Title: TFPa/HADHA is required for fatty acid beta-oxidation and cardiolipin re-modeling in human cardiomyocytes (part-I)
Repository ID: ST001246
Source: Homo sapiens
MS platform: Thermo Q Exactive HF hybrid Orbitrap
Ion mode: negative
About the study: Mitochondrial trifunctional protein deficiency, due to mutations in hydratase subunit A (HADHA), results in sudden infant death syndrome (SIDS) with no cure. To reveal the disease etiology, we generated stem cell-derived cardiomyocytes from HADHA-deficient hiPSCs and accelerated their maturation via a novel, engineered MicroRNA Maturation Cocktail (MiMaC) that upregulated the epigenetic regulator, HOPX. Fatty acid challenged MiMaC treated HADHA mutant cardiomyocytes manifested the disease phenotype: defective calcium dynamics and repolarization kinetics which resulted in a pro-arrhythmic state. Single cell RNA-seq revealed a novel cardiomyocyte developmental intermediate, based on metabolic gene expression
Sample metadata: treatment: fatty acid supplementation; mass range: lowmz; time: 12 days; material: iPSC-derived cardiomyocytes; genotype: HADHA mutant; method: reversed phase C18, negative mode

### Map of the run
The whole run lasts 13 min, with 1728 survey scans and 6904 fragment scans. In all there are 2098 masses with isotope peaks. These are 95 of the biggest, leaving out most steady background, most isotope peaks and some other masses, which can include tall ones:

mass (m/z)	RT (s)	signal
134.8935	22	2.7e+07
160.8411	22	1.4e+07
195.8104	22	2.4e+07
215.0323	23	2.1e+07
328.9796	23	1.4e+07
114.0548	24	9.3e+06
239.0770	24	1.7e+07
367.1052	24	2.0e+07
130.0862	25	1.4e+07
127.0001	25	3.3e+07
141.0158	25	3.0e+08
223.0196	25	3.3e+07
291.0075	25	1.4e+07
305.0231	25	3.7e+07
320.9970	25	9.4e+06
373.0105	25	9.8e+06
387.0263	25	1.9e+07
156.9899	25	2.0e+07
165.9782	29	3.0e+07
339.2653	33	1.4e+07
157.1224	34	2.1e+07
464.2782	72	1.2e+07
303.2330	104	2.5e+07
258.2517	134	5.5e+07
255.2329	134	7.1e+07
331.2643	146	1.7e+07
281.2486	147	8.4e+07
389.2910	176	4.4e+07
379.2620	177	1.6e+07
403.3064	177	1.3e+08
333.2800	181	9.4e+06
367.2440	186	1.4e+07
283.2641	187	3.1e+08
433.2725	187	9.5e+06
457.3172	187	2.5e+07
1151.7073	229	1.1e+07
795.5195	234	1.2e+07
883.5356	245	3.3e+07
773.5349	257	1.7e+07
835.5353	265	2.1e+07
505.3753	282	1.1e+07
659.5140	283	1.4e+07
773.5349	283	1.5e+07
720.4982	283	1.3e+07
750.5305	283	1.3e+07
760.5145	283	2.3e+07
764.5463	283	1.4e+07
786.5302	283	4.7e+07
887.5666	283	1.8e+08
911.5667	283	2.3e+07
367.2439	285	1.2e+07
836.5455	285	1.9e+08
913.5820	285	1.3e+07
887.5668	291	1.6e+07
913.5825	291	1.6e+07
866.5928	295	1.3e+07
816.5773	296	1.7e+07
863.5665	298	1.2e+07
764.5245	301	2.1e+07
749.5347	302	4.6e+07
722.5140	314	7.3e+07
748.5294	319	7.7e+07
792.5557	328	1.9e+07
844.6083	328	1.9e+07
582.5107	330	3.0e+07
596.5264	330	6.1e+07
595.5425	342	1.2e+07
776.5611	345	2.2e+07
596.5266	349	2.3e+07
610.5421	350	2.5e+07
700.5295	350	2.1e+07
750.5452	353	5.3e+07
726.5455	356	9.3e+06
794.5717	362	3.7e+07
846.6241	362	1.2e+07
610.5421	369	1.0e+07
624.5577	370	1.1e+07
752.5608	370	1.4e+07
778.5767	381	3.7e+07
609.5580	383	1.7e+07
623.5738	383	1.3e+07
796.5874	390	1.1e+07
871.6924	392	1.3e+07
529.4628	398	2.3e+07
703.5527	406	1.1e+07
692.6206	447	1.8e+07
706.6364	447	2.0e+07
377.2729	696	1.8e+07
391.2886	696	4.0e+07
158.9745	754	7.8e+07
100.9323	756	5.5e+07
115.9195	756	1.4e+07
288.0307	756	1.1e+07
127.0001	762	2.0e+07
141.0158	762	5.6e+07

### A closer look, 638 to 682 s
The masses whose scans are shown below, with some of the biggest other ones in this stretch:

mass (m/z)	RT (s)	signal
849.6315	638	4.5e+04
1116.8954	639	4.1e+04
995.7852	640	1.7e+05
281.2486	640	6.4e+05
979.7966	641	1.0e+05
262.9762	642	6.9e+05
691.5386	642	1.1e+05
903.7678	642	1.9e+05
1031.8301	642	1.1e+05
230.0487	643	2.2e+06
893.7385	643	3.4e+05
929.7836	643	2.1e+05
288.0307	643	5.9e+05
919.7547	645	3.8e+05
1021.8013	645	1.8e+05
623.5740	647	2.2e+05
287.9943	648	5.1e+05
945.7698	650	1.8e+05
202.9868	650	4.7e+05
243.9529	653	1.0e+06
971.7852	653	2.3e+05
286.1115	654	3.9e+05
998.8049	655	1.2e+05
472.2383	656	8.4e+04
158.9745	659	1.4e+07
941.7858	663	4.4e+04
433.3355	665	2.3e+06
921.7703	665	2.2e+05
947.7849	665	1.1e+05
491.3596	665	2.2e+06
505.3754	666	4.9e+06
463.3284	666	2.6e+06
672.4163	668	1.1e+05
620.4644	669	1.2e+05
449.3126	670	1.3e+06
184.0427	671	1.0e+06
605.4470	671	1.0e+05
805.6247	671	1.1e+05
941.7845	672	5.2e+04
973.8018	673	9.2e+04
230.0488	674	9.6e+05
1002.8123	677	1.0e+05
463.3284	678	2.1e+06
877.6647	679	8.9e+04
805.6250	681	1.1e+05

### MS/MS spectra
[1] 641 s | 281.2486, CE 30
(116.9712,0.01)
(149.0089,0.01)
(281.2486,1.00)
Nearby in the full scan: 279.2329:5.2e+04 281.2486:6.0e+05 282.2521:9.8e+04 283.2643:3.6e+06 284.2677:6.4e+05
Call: Reads as inorganic or metal-containing ion. A better scan would help confirm this. (p = 0.78)

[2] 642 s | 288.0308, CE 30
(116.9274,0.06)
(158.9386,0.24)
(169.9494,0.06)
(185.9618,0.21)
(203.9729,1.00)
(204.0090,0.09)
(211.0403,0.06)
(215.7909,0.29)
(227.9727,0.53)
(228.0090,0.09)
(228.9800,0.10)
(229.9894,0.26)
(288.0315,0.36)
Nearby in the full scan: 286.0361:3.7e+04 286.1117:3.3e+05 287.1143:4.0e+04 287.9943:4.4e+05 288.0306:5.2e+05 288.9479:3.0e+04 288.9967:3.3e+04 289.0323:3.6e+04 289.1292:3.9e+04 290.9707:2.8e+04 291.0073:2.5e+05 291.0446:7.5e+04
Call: Reads as inorganic or metal-containing ion. (p = 0.80)

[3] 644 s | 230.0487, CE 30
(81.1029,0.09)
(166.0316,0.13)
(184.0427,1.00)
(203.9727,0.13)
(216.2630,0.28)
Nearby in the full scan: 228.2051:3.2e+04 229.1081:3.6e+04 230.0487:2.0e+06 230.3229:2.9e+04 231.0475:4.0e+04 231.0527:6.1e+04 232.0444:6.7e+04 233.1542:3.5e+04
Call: Precursor loses CH2O2 to 184.0427, CH2O2 + H2O to 166.0316. No confident formula. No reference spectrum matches.

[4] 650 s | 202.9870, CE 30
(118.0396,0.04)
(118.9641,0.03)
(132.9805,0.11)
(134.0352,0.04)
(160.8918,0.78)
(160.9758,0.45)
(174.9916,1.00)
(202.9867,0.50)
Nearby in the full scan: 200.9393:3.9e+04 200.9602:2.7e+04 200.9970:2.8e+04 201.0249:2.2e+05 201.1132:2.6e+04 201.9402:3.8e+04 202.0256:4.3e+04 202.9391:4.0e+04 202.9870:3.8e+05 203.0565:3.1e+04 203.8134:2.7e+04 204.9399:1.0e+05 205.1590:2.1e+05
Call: Precursor loses CO to 174.9916, C2H2O to 160.9758. No confident formula. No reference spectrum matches.

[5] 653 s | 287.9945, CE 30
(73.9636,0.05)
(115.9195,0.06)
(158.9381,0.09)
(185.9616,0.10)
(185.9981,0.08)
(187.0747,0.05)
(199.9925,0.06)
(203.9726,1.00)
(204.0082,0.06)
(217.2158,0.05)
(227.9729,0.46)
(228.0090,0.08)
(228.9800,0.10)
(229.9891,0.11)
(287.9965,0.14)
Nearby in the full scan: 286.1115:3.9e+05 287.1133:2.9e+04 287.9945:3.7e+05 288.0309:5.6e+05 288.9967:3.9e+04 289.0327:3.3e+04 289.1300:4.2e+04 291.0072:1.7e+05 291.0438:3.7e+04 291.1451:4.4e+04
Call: Reads as inorganic or metal-containing ion. (p = 0.80) The spectrum may be mixed.

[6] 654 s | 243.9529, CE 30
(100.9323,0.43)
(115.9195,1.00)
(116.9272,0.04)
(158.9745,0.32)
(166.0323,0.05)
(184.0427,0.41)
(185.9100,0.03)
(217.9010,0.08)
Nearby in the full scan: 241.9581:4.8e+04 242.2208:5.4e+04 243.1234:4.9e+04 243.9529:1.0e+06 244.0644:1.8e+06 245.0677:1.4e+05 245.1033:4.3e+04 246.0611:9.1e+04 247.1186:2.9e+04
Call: Reads as inorganic or metal-containing ion. (p = 0.80) The spectrum may be mixed.

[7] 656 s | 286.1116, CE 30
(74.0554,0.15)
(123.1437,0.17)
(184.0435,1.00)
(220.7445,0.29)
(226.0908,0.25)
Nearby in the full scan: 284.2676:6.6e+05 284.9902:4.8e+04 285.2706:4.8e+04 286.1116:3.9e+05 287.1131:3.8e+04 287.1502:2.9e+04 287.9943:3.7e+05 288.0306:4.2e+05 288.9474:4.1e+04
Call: Precursor loses C2H4O2 to 226.0908. Formula candidates: C13H20NO4S-, score 0.19. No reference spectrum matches.

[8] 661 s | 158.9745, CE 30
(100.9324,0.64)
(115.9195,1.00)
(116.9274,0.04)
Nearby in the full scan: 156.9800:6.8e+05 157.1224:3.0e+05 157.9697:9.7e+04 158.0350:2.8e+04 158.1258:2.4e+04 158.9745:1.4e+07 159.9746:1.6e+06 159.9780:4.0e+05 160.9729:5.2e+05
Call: Reads as inorganic or metal-containing ion. (p = 0.80)

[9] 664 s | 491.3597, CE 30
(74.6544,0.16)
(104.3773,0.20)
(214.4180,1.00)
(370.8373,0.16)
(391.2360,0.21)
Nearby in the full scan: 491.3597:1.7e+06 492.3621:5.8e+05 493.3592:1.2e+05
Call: Tentative composition C26H51O8-. A better scan would help confirm this. Much of the strong signal is not assigned to this ion.

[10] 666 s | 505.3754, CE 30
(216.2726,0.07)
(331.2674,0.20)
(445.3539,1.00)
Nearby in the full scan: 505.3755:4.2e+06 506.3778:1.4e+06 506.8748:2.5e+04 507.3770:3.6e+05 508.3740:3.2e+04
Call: Ion formula C27H53O8-; adduct and structure open. A better scan would help confirm this. (p = 0.92).
Annotated peaks:
445.3539 C25H49O6-

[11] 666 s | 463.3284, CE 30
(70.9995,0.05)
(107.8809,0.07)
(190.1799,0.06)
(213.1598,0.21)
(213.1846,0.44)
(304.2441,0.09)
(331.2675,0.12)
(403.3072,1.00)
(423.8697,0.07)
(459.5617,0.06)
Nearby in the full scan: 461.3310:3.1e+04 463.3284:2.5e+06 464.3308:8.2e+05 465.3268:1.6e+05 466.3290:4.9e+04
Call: Ion formula C24H47O8-; adduct and structure open. A better scan would help confirm this. (p = 0.91).
Candidates for C22H44O6 [M+CH3COO]-, with the chance of each:
18% 2-hexadecoxy-6-(hydroxymethyl)oxane-3,4,5-triol, CCCCCCCCCCCCCCCCOC1OC(CO)C(O)C(O)C1O
82% other
Annotated peaks:
403.3072 C22H43O6-

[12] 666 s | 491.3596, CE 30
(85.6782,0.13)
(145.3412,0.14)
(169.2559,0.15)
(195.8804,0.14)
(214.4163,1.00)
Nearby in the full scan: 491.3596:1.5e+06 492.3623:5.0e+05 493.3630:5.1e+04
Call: Tentative composition C26H51O8-. A better scan would help confirm this. Much of the strong signal is not assigned to this ion.

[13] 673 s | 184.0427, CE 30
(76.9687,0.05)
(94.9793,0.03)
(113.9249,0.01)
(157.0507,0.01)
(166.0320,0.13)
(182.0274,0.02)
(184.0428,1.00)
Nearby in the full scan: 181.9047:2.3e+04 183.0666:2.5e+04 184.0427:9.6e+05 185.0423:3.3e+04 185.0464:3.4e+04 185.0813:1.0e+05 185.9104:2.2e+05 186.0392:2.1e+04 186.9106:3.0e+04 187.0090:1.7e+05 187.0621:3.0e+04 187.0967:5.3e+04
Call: Precursor loses H2O to 166.0320. No confident formula. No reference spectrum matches.

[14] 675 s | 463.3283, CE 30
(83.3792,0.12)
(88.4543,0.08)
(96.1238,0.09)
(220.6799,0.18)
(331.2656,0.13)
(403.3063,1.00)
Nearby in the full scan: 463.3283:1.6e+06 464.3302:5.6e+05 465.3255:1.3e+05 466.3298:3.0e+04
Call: Ion formula C24H47O8-; adduct and structure open. (p = 0.97). Likely class: Fatty Acyls.
Annotated peaks:
403.3063 C22H43O6-

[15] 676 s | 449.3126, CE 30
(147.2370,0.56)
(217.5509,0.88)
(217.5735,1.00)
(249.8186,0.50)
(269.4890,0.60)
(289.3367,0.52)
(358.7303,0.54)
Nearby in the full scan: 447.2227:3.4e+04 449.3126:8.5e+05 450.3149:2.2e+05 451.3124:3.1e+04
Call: Tentative composition C23H45O8-. A better scan would help confirm this. Much of the strong signal is not assigned to this ion.

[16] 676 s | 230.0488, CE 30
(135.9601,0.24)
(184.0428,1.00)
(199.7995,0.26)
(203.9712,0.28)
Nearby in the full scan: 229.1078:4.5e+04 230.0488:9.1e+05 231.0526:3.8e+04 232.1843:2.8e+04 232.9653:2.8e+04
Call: Reads as inorganic or metal-containing ion. (p = 0.65)

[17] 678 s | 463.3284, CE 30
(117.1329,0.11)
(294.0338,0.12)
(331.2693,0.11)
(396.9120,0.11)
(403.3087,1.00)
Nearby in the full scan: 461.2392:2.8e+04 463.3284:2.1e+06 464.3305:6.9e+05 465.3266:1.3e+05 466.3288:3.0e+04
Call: Ion formula C24H47O8-; adduct and structure open. A better scan would help confirm this.

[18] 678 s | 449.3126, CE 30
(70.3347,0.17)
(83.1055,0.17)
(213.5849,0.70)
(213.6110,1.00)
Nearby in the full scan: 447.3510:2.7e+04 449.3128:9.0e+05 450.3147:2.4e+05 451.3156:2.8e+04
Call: Tentative composition C23H45O8-. A better scan would help confirm this. Much of the strong signal is not assigned to this ion.

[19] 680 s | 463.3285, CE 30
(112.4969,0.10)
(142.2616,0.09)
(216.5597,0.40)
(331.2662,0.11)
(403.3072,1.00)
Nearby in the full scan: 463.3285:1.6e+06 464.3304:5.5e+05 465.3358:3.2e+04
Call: Ion formula C24H47O8-; adduct and structure open. A better scan would help confirm this. (p = 0.94).
Candidates for C22H44O6 [M+CH3COO]-, with the chance of each:
18% 2-hexadecoxy-6-(hydroxymethyl)oxane-3,4,5-triol, CCCCCCCCCCCCCCCCOC1OC(CO)C(O)C(O)C1O
82% other
Annotated peaks:
403.3072 C22H43O6-

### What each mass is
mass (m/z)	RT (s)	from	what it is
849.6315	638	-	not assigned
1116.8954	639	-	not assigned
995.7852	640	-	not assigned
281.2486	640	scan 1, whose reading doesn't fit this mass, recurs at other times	not assigned (perhaps background, or a peak's tail)
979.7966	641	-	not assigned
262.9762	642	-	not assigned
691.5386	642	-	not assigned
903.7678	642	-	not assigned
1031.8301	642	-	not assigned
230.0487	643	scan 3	not assigned
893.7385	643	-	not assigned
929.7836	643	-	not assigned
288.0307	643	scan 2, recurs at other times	probably an inorganic or metal-containing ion (perhaps background, or a peak's tail)
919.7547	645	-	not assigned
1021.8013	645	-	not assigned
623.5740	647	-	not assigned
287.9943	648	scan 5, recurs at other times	probably an inorganic or metal-containing ion (perhaps background, or a peak's tail)
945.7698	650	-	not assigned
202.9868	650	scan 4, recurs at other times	not assigned (perhaps background, or a peak's tail)
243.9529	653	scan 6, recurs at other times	probably an inorganic or metal-containing ion (perhaps background, or a peak's tail)
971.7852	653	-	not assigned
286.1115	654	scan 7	not assigned
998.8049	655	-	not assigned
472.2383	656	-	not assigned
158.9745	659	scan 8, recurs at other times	probably an inorganic or metal-containing ion (perhaps background, or a peak's tail)
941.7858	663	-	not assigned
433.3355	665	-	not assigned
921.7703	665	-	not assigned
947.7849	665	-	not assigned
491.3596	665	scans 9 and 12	tentatively C26H51O8- (the spectrum may be mixed)
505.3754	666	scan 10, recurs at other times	probably C27H53O8- (perhaps background, or a peak's tail)
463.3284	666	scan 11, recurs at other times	probably C24H47O8- (perhaps background, or a peak's tail)
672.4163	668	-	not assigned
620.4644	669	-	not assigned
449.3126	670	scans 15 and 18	tentatively C23H45O8- (the spectrum may be mixed)
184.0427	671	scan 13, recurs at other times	not assigned (perhaps background, or a peak's tail)
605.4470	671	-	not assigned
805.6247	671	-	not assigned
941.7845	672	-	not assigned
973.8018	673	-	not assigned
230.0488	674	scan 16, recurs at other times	probably an inorganic or metal-containing ion (perhaps background, or a peak's tail)
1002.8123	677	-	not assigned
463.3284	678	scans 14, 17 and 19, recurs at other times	C24H47O8- (perhaps background, or a peak's tail)
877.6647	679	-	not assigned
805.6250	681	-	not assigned